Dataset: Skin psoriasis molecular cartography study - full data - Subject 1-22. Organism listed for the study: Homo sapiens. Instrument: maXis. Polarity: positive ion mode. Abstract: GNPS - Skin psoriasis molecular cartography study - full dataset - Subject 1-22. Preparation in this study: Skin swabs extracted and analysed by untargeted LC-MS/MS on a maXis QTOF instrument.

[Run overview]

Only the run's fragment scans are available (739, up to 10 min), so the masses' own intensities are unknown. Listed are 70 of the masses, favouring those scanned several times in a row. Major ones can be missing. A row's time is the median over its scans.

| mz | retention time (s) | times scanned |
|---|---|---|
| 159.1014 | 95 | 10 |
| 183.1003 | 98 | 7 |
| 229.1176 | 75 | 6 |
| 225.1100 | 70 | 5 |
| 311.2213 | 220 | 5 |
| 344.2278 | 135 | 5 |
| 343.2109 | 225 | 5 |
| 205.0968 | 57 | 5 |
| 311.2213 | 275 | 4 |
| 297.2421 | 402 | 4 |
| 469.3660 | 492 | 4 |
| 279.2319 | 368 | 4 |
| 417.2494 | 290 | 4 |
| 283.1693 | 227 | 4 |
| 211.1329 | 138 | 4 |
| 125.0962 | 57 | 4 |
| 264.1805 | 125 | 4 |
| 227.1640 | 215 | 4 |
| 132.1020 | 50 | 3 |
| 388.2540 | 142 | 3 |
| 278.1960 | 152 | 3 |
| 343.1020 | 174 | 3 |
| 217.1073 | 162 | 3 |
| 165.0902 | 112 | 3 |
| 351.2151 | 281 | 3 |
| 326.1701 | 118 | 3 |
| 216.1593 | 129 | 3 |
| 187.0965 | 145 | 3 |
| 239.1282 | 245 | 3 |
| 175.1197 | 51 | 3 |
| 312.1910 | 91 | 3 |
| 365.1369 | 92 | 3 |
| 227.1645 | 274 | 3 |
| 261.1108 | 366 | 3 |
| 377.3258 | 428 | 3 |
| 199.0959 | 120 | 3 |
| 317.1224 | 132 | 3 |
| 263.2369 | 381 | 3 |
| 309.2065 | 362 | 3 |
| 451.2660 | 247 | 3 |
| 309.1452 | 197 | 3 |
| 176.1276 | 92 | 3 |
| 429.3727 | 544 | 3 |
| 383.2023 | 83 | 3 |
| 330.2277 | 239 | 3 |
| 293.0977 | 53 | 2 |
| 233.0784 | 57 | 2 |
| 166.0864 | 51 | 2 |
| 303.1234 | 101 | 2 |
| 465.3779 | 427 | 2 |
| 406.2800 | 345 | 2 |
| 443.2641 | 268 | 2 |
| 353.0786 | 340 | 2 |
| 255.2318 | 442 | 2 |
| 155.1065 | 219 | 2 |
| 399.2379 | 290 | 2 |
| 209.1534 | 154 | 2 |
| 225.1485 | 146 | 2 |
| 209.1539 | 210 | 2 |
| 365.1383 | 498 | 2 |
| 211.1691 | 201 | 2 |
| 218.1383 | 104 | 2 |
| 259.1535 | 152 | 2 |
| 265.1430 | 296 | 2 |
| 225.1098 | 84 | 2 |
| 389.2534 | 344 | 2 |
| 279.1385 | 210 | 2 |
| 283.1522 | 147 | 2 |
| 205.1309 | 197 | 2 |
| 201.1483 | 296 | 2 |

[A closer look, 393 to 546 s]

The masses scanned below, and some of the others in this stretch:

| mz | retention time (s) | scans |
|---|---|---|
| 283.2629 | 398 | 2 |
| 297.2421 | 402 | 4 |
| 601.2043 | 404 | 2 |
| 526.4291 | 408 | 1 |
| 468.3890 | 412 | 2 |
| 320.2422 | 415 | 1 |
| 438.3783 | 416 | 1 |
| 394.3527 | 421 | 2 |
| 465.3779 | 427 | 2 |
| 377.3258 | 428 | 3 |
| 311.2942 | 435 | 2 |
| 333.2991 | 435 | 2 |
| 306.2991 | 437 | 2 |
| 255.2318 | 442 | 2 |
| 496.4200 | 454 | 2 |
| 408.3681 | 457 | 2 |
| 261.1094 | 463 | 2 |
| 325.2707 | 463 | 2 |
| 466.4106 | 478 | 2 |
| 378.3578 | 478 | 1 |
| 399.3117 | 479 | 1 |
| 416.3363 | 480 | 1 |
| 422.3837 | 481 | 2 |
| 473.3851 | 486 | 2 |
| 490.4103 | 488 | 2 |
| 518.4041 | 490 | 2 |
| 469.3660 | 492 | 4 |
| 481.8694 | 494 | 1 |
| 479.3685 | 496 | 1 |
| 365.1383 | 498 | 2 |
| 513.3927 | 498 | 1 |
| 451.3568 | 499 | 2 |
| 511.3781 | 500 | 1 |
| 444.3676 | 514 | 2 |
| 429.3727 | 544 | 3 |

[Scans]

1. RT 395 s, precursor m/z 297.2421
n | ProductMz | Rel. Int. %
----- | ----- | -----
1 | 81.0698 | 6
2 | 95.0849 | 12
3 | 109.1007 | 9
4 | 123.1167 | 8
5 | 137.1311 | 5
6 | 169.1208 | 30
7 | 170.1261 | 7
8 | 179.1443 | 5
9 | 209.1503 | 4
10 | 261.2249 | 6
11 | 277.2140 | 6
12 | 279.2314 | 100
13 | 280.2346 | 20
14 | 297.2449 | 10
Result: Ion formula C18H33O3+; adduct and structure open. Estimated probability 1.00.
Peak formulas, by exact mass: m/z 81.0698 C6H9+; m/z 95.0849 C7H11+; m/z 109.1007 C8H13+; m/z 123.1167 C9H15+; m/z 137.1311 C10H17+; m/z 169.1208 C10H17O2+; m/z 179.1443 C12H19O+; m/z 279.2314 C18H31O2+; m/z 297.2449 precursor

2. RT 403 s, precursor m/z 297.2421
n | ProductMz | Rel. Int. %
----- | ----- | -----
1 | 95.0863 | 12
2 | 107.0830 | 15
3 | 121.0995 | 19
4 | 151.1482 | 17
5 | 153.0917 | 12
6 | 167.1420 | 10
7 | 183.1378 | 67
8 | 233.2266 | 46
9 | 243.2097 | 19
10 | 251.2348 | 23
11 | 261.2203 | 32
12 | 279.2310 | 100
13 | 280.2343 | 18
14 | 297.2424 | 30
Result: Ion formula C18H33O3+; adduct and structure open. Estimated probability 0.99.
Peak formulas, by exact mass: m/z 95.0863 C7H11+; m/z 151.1482 C11H19+; m/z 153.0917 C9H13O2+; m/z 167.1420 C11H19O+; m/z 183.1378 C11H19O2+; m/z 233.2266 C17H29+; m/z 243.2097 C18H27+; m/z 251.2348 C17H31O+; m/z 261.2203 C18H29O+; m/z 279.2310 C18H31O2+; m/z 297.2424 precursor

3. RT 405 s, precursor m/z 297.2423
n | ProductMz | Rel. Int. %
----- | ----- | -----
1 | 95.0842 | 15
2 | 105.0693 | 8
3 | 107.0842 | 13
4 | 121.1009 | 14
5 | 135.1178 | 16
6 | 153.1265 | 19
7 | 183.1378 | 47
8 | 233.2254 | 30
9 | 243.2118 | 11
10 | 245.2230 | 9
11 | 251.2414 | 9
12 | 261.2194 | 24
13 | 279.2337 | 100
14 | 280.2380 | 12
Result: Ion formula C18H33O3+; adduct and structure open. Estimated probability 1.00.
Peak formulas, by exact mass: m/z 95.0842 C7H11+; m/z 105.0693 C8H9+; m/z 107.0842 C8H11+; m/z 121.1009 C9H13+; m/z 135.1178 C10H15+; m/z 153.1265 C10H17O+; m/z 183.1378 C11H19O2+; m/z 233.2254 C17H29+; m/z 243.2118 C18H27+; m/z 261.2194 C18H29O+; m/z 279.2337 C18H31O2+

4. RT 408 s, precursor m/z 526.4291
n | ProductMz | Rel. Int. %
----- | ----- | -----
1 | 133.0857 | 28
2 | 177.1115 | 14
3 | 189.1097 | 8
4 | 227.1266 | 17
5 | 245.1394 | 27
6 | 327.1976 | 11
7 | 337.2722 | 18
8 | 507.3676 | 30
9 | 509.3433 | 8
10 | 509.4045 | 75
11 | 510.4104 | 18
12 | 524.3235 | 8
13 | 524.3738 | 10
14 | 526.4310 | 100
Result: Ion C27H60NO8+, likely [M+NH4]+ of C27H56O8; structure open. Estimated probability 0.90. Class: Organooxygen compounds.
Candidates for C27H56O8 [M+NH4]+, with the chance of each: 10% CCCCCCCCCCCCCOCCOCCOCCOCCOCCOCCOCCO; 6% CC(C)CCCCCCCCCCOCCOCCOCCOCCOCCOCCOCCO; 84% something else
Peak formulas, by exact mass: m/z 227.1266 C12H19O4+; m/z 245.1394 C12H21O5+; m/z 509.4045 C27H57O8+; m/z 526.4310 precursor

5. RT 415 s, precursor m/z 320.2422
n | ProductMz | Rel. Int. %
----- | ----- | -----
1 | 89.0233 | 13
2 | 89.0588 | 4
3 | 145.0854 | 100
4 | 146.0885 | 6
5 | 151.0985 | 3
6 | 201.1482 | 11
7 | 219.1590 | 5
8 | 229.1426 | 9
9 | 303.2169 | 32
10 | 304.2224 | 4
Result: Ion C16H34NO5+, likely [M+NH4]+ of C16H30O5; structure open. Estimated probability 0.98.
Peak formulas, by exact mass: m/z 89.0233 C3H5O3+; m/z 145.0854 C7H13O3+; m/z 201.1482 C11H21O3+; m/z 219.1590 C11H23O4+; m/z 303.2169 C16H31O5+

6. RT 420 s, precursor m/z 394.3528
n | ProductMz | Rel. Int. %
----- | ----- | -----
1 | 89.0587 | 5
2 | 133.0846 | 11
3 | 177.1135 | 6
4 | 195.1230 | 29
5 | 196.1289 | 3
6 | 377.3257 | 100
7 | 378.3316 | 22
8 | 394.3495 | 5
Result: Ion C21H48NO5+, likely [M+NH4]+ of C21H44O5; structure open. Estimated probability 0.92. Class: Organooxygen compounds.
Candidates for C21H44O5 [M+NH4]+, with the chance of each: 26% 2-[2-[2-(2-tridecoxyethoxy)ethoxy]ethoxy]ethanol, CCCCCCCCCCCCCOCCOCCOCCOCCO; 3% 2-[2-[2-[2-(11-methyldodecoxy)ethoxy]ethoxy]ethoxy]ethanol, CC(C)CCCCCCCCCCOCCOCCOCCOCCO; 71% something else
Peak formulas, by exact mass: m/z 195.1230 C8H19O5+; m/z 377.3257 C21H45O5+; m/z 394.3495 precursor

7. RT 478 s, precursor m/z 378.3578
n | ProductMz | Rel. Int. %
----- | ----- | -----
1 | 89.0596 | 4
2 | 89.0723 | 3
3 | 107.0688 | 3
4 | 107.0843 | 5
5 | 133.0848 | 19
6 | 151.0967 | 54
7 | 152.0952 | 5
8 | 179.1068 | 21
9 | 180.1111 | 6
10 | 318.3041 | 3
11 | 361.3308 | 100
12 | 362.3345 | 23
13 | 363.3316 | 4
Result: Ion C21H48NO4+, likely [M+NH4]+ of C21H44O4; structure open. Estimated probability 0.95.
Peak formulas, by exact mass: m/z 107.0843 C8H11+; m/z 151.0967 C6H15O4+; m/z 361.3308 C21H45O4+

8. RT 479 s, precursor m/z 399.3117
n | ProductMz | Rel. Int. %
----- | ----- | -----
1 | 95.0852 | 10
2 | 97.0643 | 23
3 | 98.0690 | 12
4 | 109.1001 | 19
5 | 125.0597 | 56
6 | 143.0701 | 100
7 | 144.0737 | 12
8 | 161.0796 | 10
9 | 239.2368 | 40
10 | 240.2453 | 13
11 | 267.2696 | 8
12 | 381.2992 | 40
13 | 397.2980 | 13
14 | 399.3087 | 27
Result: Ion formula C23H43O5+; adduct and structure open. Estimated probability 0.99.
Peak formulas, by exact mass: m/z 95.0852 C7H11+; m/z 97.0643 C6H9O+; m/z 109.1001 C8H13+; m/z 125.0597 C7H9O2+; m/z 143.0701 C7H11O3+; m/z 161.0796 C7H13O4+; m/z 239.2368 C16H31O+; m/z 267.2696 C18H35O+; m/z 381.2992 C23H41O4+; m/z 399.3087 precursor

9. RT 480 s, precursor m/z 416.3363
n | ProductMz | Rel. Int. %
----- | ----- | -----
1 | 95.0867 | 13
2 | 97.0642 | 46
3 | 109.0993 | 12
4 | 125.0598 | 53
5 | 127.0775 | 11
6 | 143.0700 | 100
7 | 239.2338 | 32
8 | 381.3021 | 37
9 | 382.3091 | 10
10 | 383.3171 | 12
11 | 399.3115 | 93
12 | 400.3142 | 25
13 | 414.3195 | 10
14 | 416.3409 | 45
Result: Ion C23H46NO5+, likely [M+NH4]+ of C23H42O5; structure open. Estimated probability 0.96.
Peak formulas, by exact mass: m/z 95.0867 C7H11+; m/z 97.0642 C6H9O+; m/z 125.0598 C7H9O2+; m/z 143.0700 C7H11O3+; m/z 381.3021 C23H41O4+; m/z 399.3115 C23H43O5+; m/z 416.3409 precursor

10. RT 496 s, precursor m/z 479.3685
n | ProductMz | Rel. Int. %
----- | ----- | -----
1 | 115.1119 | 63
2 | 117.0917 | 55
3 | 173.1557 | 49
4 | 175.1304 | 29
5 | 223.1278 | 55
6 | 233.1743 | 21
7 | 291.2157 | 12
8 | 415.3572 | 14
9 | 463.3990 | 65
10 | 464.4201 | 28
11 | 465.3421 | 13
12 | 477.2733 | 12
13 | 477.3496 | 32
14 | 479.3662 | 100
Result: Small ions: 117.0917 C6H13O2+. No confident formula. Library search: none.

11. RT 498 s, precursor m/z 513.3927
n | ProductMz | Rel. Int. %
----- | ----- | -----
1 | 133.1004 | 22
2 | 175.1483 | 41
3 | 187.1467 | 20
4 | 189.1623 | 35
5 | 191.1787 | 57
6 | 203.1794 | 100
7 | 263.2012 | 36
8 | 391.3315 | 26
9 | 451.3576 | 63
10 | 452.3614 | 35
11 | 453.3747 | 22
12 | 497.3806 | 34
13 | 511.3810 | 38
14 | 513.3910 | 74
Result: Ion formula C33H53O4+; adduct and structure open. Estimated probability 0.98. Class: Prenol lipids.
Peak formulas, by exact mass: m/z 133.1004 C10H13+; m/z 175.1483 C13H19+; m/z 187.1467 C14H19+; m/z 189.1623 C14H21+; m/z 191.1787 C14H23+; m/z 203.1794 C15H23+; m/z 263.2012 C17H27O2+; m/z 451.3576 C31H47O2+; m/z 452.3614 C31H48O2+•; m/z 453.3747 C31H49O2+; m/z 513.3910 precursor

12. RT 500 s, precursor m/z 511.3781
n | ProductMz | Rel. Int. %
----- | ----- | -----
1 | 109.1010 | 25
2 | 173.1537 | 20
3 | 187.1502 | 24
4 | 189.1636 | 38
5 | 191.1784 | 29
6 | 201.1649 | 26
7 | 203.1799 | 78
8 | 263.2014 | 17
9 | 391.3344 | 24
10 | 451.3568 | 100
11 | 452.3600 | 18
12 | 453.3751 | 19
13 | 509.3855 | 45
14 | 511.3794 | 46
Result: Ion formula C33H51O4+; adduct and structure open. Estimated probability 1.00. Class: Prenol lipids.
Peak formulas, by exact mass: m/z 109.1010 C8H13+; m/z 173.1537 C10H21O2+; m/z 189.1636 C14H21+; m/z 191.1784 C14H23+; m/z 201.1649 C15H21+; m/z 203.1799 C15H23+; m/z 263.2014 C17H27O2+; m/z 391.3344 C29H43+; m/z 451.3568 C31H47O2+; m/z 453.3751 C31H49O2+; m/z 511.3794 precursor

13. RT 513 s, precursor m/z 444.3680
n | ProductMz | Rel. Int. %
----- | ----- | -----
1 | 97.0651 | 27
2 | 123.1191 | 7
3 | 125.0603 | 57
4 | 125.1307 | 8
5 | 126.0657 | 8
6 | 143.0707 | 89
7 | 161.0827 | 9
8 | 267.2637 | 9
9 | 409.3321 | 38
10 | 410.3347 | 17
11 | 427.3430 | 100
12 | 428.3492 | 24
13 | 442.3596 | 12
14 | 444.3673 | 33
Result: Ion C25H50NO5+, likely [M+NH4]+ of C25H46O5; structure open. Estimated probability 0.96. Class: Fatty Acyls.
Peak formulas, by exact mass: m/z 97.0651 C6H9O+; m/z 125.0603 C7H9O2+; m/z 143.0707 C7H11O3+; m/z 409.3321 C25H45O4+; m/z 427.3430 C25H47O5+; m/z 444.3673 precursor

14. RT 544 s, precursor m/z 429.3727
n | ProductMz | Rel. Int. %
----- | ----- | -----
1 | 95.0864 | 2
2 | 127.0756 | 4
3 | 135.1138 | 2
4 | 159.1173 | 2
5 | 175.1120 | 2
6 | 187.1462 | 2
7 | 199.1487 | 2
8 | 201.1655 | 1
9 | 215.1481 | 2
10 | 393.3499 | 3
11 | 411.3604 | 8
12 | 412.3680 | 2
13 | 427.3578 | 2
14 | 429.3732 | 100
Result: Ion formula C29H49O2+; adduct and structure open. Estimated probability 0.98. Class: Steroids and steroid derivatives.
Peak formulas, by exact mass: m/z 95.0864 C7H11+; m/z 127.0756 C7H11O2+; m/z 159.1173 C12H15+; m/z 175.1120 C12H15O+; m/z 199.1487 C15H19+; m/z 393.3499 C29H45+; m/z 411.3604 C29H47O+; m/z 412.3680 C29H48O+•; m/z 429.3732 precursor

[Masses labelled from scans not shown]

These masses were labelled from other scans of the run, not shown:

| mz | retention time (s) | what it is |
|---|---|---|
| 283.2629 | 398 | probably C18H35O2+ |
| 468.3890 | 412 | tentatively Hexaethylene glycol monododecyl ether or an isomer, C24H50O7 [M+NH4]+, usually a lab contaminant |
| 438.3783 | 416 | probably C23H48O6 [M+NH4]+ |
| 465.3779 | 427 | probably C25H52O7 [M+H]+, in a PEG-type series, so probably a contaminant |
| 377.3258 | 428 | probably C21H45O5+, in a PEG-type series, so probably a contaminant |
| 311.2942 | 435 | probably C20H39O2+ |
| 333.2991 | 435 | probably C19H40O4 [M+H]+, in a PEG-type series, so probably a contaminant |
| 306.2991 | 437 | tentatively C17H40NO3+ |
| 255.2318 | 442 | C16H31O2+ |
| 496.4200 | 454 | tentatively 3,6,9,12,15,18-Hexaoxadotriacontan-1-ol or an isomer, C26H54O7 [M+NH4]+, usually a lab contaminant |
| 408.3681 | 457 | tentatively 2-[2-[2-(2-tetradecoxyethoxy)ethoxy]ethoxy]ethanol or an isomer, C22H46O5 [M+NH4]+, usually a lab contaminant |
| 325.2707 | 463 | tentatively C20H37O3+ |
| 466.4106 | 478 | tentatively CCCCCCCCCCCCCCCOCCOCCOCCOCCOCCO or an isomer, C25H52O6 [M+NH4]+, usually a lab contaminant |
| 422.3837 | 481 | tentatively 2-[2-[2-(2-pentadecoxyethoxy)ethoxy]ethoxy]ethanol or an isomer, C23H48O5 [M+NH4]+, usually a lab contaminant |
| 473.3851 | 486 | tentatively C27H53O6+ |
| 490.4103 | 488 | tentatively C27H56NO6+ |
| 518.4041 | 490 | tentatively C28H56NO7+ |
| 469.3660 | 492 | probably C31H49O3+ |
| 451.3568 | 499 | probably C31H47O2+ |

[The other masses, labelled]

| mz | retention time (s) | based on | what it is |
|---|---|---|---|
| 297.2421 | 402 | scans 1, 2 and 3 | C18H33O3+ |
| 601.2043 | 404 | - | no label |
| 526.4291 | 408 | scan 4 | probably C27H56O8 [M+NH4]+ |
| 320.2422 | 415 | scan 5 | probably C16H30O5 [M+NH4]+ |
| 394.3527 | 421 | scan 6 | probably C21H44O5 [M+NH4]+ |
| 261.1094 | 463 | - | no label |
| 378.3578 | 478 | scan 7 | probably C21H44O4 [M+NH4]+ |
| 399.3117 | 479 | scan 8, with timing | probably [M+H]+ of the molecule that gives 416.3363 (C23H42O5) |
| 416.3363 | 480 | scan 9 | probably C23H42O5 [M+NH4]+ |
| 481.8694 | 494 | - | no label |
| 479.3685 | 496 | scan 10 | no label |
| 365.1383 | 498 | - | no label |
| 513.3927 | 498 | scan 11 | C33H53O4+ |
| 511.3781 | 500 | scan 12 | C33H51O4+ |
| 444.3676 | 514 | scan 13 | probably C25H46O5 [M+NH4]+ |
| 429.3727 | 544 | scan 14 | C29H49O2+ |

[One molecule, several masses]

- At 480 s, 2 masses probably come from one molecule, C23H42O5: 416.3363 [M+NH4]+ and 399.3117 [M+H]+.